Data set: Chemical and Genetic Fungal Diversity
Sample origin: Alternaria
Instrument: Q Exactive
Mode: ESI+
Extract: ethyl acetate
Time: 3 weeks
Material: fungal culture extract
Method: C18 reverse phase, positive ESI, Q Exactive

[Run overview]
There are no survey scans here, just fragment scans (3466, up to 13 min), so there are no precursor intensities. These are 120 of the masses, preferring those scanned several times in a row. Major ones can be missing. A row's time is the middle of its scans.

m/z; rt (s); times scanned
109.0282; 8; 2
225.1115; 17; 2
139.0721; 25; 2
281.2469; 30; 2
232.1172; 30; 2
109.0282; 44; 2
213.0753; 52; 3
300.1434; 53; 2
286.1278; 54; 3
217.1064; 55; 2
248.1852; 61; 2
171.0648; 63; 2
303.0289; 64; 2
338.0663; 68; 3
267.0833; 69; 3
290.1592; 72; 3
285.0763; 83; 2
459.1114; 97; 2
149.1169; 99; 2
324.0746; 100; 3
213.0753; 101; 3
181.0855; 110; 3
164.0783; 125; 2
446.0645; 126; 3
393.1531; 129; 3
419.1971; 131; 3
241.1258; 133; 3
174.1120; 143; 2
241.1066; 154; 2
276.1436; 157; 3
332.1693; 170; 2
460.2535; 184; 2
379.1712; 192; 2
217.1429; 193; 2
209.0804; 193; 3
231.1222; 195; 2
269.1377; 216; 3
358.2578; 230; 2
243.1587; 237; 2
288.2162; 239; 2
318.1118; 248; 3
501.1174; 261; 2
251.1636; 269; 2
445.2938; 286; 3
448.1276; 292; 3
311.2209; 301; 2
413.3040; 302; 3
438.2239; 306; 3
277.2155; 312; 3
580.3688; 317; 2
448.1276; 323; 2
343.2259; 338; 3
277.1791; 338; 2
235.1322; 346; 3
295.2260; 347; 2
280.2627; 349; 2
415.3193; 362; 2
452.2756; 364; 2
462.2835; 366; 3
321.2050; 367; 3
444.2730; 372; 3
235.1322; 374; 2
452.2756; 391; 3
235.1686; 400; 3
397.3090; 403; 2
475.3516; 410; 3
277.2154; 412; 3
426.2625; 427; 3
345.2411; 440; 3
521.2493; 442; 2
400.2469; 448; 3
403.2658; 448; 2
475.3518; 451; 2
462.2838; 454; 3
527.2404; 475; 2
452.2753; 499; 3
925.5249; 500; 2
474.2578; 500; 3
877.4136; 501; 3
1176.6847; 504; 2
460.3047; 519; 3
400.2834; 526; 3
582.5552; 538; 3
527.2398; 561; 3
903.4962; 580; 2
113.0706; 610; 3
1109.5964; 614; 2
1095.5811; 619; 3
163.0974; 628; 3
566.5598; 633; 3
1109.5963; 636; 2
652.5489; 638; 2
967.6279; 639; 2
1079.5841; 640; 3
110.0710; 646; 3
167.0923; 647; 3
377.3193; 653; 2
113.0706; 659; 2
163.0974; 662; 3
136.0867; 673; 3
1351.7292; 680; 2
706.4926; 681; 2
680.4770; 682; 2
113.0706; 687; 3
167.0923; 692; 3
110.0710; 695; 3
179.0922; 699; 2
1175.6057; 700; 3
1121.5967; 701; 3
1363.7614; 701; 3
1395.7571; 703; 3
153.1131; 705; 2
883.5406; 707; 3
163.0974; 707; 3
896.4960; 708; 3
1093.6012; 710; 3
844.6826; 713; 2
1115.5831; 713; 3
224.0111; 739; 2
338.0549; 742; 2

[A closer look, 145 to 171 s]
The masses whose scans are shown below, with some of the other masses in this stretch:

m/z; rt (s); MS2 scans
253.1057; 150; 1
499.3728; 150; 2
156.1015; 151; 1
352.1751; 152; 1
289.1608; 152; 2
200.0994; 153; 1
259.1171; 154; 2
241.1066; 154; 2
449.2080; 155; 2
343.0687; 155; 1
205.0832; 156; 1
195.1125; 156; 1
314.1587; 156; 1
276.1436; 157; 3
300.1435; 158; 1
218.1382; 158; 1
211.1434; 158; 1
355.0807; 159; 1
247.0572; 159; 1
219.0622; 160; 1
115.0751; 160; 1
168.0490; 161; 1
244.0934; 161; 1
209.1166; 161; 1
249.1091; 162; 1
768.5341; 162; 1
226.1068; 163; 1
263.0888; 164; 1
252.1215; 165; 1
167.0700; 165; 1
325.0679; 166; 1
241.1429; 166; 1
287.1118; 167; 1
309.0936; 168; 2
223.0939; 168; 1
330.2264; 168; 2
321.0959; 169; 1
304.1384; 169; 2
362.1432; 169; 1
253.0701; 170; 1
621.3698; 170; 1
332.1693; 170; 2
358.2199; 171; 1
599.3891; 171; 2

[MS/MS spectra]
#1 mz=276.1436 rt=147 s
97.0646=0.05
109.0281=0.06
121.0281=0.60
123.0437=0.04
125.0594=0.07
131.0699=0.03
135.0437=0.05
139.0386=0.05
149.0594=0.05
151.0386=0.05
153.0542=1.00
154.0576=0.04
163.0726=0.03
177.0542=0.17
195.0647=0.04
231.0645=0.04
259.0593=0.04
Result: Likely calcium adduct ion: CaC7H25N4O3Na+. Confidence 0.50.

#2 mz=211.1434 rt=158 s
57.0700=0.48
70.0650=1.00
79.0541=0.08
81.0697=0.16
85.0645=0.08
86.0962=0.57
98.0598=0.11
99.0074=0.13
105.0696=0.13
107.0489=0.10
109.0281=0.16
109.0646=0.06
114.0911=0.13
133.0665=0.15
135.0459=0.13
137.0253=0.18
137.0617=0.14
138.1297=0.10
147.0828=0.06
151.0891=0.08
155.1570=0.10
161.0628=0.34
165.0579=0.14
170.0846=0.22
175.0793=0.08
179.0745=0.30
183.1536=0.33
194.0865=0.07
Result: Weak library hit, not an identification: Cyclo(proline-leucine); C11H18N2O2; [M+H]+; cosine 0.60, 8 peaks. Formula candidates: C11H19N2O2+, score 0.15. Small ions: 114.0911 C6H12NO+, 109.0646 C7H9O+, 109.0281 C6H5O2+, 107.0489 C7H7O+, 105.0696 C8H9+, 98.0598 C5H8NO+, 86.0962 C5H12N+, 85.0645 C5H9O+, 81.0697 C6H9+, 79.0541 C6H7+, 70.0650 C4H8N+, 57.0700 C4H9+.

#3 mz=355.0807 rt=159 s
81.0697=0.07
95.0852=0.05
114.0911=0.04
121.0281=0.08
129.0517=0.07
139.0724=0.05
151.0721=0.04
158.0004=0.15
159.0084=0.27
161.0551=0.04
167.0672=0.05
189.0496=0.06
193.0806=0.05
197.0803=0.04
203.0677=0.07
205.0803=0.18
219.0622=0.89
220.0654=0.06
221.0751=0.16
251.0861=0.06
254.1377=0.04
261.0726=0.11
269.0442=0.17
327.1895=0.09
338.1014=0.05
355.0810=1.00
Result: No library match. No confident formula. Small ions: 95.0852 C7H11+, 81.0697 C6H9+.

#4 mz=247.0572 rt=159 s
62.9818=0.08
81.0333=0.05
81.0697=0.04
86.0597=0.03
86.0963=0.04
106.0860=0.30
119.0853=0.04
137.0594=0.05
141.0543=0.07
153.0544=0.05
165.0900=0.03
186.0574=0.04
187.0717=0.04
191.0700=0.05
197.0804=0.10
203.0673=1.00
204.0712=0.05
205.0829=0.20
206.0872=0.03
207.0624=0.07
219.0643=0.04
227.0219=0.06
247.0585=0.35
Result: Ion formula probably C11H12NaO5+. Confidence 0.66.
Annotated peaks: 247.0585 C11H12NaO5+ (precursor); 203.0673 C10H12NaO3+ (loss of CO2); 153.0544 C8H9O3+ (loss of C3H3NaO2); 141.0543 C7H9O3+; 137.0594 C8H9O2+; 81.0697 C6H9+; 81.0333 C5H5O+

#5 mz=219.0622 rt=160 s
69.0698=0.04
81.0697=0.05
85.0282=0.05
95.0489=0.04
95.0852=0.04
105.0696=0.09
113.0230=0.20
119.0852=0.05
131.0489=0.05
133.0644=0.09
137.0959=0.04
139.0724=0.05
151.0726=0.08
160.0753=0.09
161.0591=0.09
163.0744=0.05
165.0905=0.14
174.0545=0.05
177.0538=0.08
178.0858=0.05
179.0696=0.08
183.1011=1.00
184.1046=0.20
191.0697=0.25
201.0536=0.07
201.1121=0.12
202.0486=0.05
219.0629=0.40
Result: C10H12NaO4+; most likely C10H12O4 as [M+Na]+. No structure assigned. Much of the strong signal is not assigned to this ion.

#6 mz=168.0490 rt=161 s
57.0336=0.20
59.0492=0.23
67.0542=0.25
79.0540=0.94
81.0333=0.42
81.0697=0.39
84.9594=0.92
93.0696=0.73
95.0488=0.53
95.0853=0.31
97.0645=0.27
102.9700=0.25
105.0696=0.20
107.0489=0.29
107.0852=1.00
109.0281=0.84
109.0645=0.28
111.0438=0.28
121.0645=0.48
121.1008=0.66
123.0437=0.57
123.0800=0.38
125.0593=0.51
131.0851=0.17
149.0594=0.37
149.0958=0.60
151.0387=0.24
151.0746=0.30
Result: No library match. No confident formula. Small ions: 121.0645 C8H9O+, 109.0645 C7H9O+, 107.0489 C7H7O+, 105.0696 C8H9+, 95.0488 C6H7O+, 93.0696 C7H9+, 81.0697 C6H9+, 81.0333 C5H5O+, 79.0540 C6H7+, 67.0542 C5H7+, 57.0336 C3H5O+.

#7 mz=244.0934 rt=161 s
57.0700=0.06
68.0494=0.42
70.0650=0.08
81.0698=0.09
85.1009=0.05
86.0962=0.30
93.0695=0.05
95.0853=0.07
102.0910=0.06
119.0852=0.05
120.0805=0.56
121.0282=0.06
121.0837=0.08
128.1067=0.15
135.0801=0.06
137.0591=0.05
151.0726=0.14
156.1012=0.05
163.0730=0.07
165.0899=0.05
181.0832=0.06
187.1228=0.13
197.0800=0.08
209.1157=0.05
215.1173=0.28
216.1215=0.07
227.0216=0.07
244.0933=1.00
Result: Ion formula probably C12H15NNaO3+. Confidence 0.57.
Annotated peaks: 244.0933 C12H15NNaO3+ (precursor); 197.0800 C11H12NNaO+•; 165.0899 C10H13O2+ (loss of C2H2NNaO); 163.0730 C8H12NaO2+ (loss of C4H3NO); 156.1012 C8H14NO2+ (loss of C4HNaO); 151.0726 C7H12NaO2+ (loss of C5H3NO); 137.0591 C8H9O2+; 135.0801 C9H11O+; 121.0282 C7H5O2+; 120.0805 C8H10N+; 119.0852 C9H11+; 102.0910 C5H12NO+; 95.0853 C7H11+; 93.0695 C7H9+; 86.0962 C5H12N+; 85.1009 C6H13+; 81.0698 C6H9+; 70.0650 C4H8N+; 68.0494 C4H6N+; 57.0700 C4H9+

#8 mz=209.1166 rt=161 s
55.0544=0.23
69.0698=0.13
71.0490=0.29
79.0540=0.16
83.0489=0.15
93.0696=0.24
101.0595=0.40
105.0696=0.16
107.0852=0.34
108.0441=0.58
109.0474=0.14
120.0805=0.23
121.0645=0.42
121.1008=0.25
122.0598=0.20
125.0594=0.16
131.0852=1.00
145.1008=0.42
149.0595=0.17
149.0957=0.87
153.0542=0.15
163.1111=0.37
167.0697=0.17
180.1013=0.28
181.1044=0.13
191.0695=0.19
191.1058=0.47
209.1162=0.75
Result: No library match. No confident formula. Losses from the precursor: H2O to 191.1058, CH2O2 to 163.1111, C2H4O2 to 149.0957, CH2O2 + H2O to 145.1008. Small ions: 163.1111 C11H15O+, 153.0542 C8H9O3+, 149.0957 C10H13O+, 145.1008 C11H13+, 131.0852 C10H11+, 125.0594 C7H9O2+, 121.1008 C9H13+, 121.0645 C8H9O+, 107.0852 C8H11+, 105.0696 C8H9+, 101.0595 C5H9O2+, 93.0696 C7H9+, 83.0489 C5H7O+, 79.0540 C6H7+, 71.0490 C4H7O+, 69.0698 C5H9+, 55.0544 C4H7+.

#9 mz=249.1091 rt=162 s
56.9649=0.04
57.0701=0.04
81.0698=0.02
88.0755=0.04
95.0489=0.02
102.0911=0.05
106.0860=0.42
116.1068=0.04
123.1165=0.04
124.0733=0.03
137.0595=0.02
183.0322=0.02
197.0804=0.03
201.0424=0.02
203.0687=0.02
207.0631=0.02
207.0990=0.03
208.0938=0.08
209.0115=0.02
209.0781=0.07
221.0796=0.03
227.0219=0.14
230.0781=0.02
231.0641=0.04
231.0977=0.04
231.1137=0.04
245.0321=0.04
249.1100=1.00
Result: Ion formula probably C12H18NaO4+. Another ion of the same compound would help confirm this.

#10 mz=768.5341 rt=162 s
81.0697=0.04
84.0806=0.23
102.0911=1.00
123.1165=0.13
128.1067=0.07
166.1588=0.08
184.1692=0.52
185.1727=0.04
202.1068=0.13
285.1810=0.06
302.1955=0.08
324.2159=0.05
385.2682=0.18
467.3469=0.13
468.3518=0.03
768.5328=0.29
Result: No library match. No confident formula. Small ions: 166.1588 C11H20N+, 128.1067 C7H14NO+, 123.1165 C9H15+, 102.0911 C5H12NO+, 84.0806 C5H10N+.

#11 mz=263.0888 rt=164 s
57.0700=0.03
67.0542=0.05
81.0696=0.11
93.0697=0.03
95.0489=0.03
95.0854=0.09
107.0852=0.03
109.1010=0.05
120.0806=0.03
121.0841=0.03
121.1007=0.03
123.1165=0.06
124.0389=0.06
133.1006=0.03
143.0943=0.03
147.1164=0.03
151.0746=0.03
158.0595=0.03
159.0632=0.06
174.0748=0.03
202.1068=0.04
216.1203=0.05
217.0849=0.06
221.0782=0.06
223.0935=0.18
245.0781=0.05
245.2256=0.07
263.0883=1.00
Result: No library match. No confident formula. Losses from the precursor: H2O to 245.0781, C2H2O to 221.0782. Small ions: 133.1006 C10H13+, 124.0389 C6H6NO2+, 123.1165 C9H15+, 121.1007 C9H13+, 120.0806 C8H10N+, 109.1010 C8H13+, 107.0852 C8H11+, 95.0854 C7H11+, 95.0489 C6H7O+, 93.0697 C7H9+, 81.0696 C6H9+, 67.0542 C5H7+, 57.0700 C4H9+.

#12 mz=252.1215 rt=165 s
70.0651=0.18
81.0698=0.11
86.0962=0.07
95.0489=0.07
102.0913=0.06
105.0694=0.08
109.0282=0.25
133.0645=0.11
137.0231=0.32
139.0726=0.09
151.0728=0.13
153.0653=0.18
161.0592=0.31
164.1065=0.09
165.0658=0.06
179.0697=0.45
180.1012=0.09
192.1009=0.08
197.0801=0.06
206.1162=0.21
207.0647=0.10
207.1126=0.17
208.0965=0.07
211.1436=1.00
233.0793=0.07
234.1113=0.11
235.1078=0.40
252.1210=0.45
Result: C13H18NO4+; most likely C13H17NO4 as [M+H]+. No structure assigned. This scan alone may not settle the call. Confidence 0.73.
Annotated peaks: 252.1210 C13H18NO4+ (precursor); 234.1113 C13H16NO3+ (loss of H2O); 208.0965 C11H14NO3+ (loss of C2H4O); 207.0647 C11H11O4+ (loss of C2H7N); 206.1162 C12H16NO2+ (loss of CH2O2); 197.0801 C10H13O4+ (loss of C3H5N); 192.1009 C11H14NO2+ (loss of C2H4O2); 180.1012 C10H14NO2+ (loss of C3H4O2); 179.0697 C10H11O3+ (loss of C3H7NO); 164.1065 C10H14NO+ (loss of C3H4O3); 161.0592 C10H9O2+ (loss of C3H9NO2); 137.0231 C7H5O3+; 133.0645 C9H9O+; 109.0282 C6H5O2+; 105.0694 C8H9+; 102.0913 C5H12NO+; 95.0489 C6H7O+; 86.0962 C5H12N+; 81.0698 C6H9+; 70.0651 C4H8N+

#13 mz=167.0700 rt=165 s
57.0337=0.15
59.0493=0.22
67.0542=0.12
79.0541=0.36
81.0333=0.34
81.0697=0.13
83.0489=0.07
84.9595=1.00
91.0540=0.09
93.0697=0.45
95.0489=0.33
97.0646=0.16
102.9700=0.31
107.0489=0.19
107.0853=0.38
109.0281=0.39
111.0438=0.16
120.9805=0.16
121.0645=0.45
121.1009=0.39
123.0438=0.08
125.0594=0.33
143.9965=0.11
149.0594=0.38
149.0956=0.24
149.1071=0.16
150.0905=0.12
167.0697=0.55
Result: Ion formula C9H11O3+; adduct and structure open. Confidence 1.00.
Annotated peaks: 167.0697 C9H11O3+ (precursor); 149.0594 C9H9O2+ (loss of H2O); 125.0594 C7H9O2+ (loss of C2H2O); 123.0438 C7H7O2+ (loss of C2H4O); 121.0645 C8H9O+ (loss of CH2O2); 111.0438 C6H7O2+ (loss of C3H4O); 109.0281 C6H5O2+ (loss of C3H6O); 107.0489 C7H7O+ (loss of C2H4O2); 97.0646 C6H9O+ (loss of C3H2O2); 95.0489 C6H7O+ (loss of C3H4O2); 93.0697 C7H9+ (loss of C2H2O3); 91.0540 C7H7+ (loss of C2H4O3); 83.0489 C5H7O+ (loss of C4H4O2); 81.0697 C6H9+ (loss of C3H2O3); 81.0333 C5H5O+ (loss of C4H6O2); 79.0541 C6H7+ (loss of C3H4O3); 67.0542 C5H7+; 59.0493 C3H7O+; 57.0337 C3H5O+

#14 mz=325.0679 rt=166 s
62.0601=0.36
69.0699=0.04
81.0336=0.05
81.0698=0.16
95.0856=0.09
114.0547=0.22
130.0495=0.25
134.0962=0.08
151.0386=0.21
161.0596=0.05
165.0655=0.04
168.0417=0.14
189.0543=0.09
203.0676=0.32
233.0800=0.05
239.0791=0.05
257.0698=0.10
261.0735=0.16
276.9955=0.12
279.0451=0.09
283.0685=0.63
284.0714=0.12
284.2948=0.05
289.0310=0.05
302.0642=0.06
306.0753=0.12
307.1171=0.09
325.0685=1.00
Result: Ion formula probably C13H18KO7+. Another ion of the same compound would help confirm this.

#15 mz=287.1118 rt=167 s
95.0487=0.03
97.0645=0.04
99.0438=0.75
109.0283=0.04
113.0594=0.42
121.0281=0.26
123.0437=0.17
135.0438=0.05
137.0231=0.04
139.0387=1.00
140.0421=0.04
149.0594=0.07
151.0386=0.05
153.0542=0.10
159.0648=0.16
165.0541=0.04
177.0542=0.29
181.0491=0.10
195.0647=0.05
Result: C13H19O7+; most likely C13H18O7 as [M+H]+. No structure assigned. Confidence 0.90.
Annotated peaks: 195.0647 C10H11O4+ (loss of C3H8O3); 181.0491 C9H9O4+; 177.0542 C10H9O3+; 159.0648 C7H11O4+; 153.0542 C8H9O3+; 151.0386 C8H7O3+; 149.0594 C9H9O2+; 139.0387 C7H7O3+; 135.0438 C8H7O2+; 123.0437 C7H7O2+; 121.0281 C7H5O2+; 113.0594 C6H9O2+; 99.0438 C5H7O2+

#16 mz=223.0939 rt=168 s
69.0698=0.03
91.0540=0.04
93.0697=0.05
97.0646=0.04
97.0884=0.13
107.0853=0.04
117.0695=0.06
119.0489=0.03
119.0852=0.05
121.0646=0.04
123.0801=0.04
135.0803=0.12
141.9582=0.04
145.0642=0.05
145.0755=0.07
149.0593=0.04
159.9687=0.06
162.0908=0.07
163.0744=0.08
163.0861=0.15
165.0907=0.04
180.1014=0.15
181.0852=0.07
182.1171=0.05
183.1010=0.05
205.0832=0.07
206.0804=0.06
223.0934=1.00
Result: C10H16NaO4+; most likely C10H16O4 as [M+Na]+. No structure assigned.

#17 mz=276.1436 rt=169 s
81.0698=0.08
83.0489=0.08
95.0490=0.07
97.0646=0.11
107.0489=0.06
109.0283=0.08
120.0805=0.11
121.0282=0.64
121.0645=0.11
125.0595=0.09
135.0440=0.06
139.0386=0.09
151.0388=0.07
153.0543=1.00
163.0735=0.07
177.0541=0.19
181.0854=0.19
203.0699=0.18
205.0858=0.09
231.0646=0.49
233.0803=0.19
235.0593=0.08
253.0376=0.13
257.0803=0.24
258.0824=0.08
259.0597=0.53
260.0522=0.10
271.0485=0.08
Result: C12H22NO6+; most likely C12H18O6 as [M+NH4]+. No structure assigned. Much of the strong signal is not assigned to this ion.

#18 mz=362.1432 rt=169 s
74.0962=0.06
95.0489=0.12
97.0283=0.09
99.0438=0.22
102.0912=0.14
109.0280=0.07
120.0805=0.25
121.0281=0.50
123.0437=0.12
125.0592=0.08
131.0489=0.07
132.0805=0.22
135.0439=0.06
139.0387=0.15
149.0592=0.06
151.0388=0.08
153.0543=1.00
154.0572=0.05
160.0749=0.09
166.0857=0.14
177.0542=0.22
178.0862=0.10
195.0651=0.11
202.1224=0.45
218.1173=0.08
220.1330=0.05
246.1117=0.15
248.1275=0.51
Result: Precursor ion composition C15H24NO9+; no structure assigned.
Annotated peaks: 248.1275 C14H18NO3+; 246.1117 C14H16NO3+; 220.1330 C13H18NO2+; 218.1173 C13H16NO2+; 202.1224 C13H16NO+; 195.0651 C10H11O4+; 178.0862 C10H12NO2+; 177.0542 C10H9O3+; 166.0857 C9H12NO2+; 160.0749 C10H10NO+; 153.0543 C8H9O3+; 151.0388 C8H7O3+; 149.0592 C9H9O2+; 139.0387 C7H7O3+; 135.0439 C8H7O2+; 131.0489 C9H7O+; 125.0592 C7H9O2+; 123.0437 C7H7O2+; 121.0281 C7H5O2+; 109.0280 C6H5O2+; 99.0438 C5H7O2+; 97.0283 C5H5O2+; 95.0489 C6H7O+

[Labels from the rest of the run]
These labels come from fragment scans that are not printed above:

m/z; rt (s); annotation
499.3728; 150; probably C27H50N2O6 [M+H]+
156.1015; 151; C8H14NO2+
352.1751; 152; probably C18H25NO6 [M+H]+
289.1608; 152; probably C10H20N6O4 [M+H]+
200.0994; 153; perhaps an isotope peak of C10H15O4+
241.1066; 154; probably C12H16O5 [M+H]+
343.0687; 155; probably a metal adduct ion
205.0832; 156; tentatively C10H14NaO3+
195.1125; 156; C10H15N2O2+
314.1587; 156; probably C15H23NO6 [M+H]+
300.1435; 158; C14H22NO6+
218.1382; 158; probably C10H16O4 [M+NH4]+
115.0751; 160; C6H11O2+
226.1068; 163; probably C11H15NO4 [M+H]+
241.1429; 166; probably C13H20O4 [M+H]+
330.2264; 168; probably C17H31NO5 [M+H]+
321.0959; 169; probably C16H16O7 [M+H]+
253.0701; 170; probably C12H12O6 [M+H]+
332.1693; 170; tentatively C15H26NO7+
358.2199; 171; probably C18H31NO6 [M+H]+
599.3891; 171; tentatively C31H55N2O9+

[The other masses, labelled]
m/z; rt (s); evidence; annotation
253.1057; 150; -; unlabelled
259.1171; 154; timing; probably [M+H]+ of the molecule that gives 276.1436 (C12H18O6)
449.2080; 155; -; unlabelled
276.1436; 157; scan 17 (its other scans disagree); probably C12H18O6 [M+NH4]+ (the spectrum may be mixed)
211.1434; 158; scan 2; unlabelled
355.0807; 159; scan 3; unlabelled
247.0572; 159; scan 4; tentatively C11H12NaO5+
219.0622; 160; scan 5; probably C10H12O4 [M+Na]+ (the spectrum may be mixed)
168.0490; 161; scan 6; unlabelled
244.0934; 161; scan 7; tentatively C12H15NNaO3+
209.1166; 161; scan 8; unlabelled
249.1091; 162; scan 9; tentatively C12H18NaO4+
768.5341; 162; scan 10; unlabelled
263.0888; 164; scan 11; unlabelled
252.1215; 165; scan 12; probably C13H17NO4 [M+H]+
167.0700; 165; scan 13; C9H11O3+
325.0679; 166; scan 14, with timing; probably [M+K]+ of the molecule that gives 287.1118 (C13H18O7)
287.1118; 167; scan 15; probably C13H18O7 [M+H]+
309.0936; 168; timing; probably [M+Na]+ of the molecule that gives 287.1118 (C13H18O7)
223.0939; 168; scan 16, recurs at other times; probably C10H16O4 [M+Na]+ (perhaps background, or a peak's tail)
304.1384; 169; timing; probably [M+NH4]+ of the molecule that gives 287.1118 (C13H18O7)
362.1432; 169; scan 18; C15H24NO9+
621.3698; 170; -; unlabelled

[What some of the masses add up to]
- At 157 s, 2 masses probably come from one molecule, C12H18O6: 276.1436 [M+NH4]+ and 259.1171 [M+H]+.
- At 167 s, 4 masses probably come from one molecule, C13H18O7: 287.1118 [M+H]+, 309.0936 [M+Na]+, 304.1384 [M+NH4]+ and 325.0679 [M+K]+.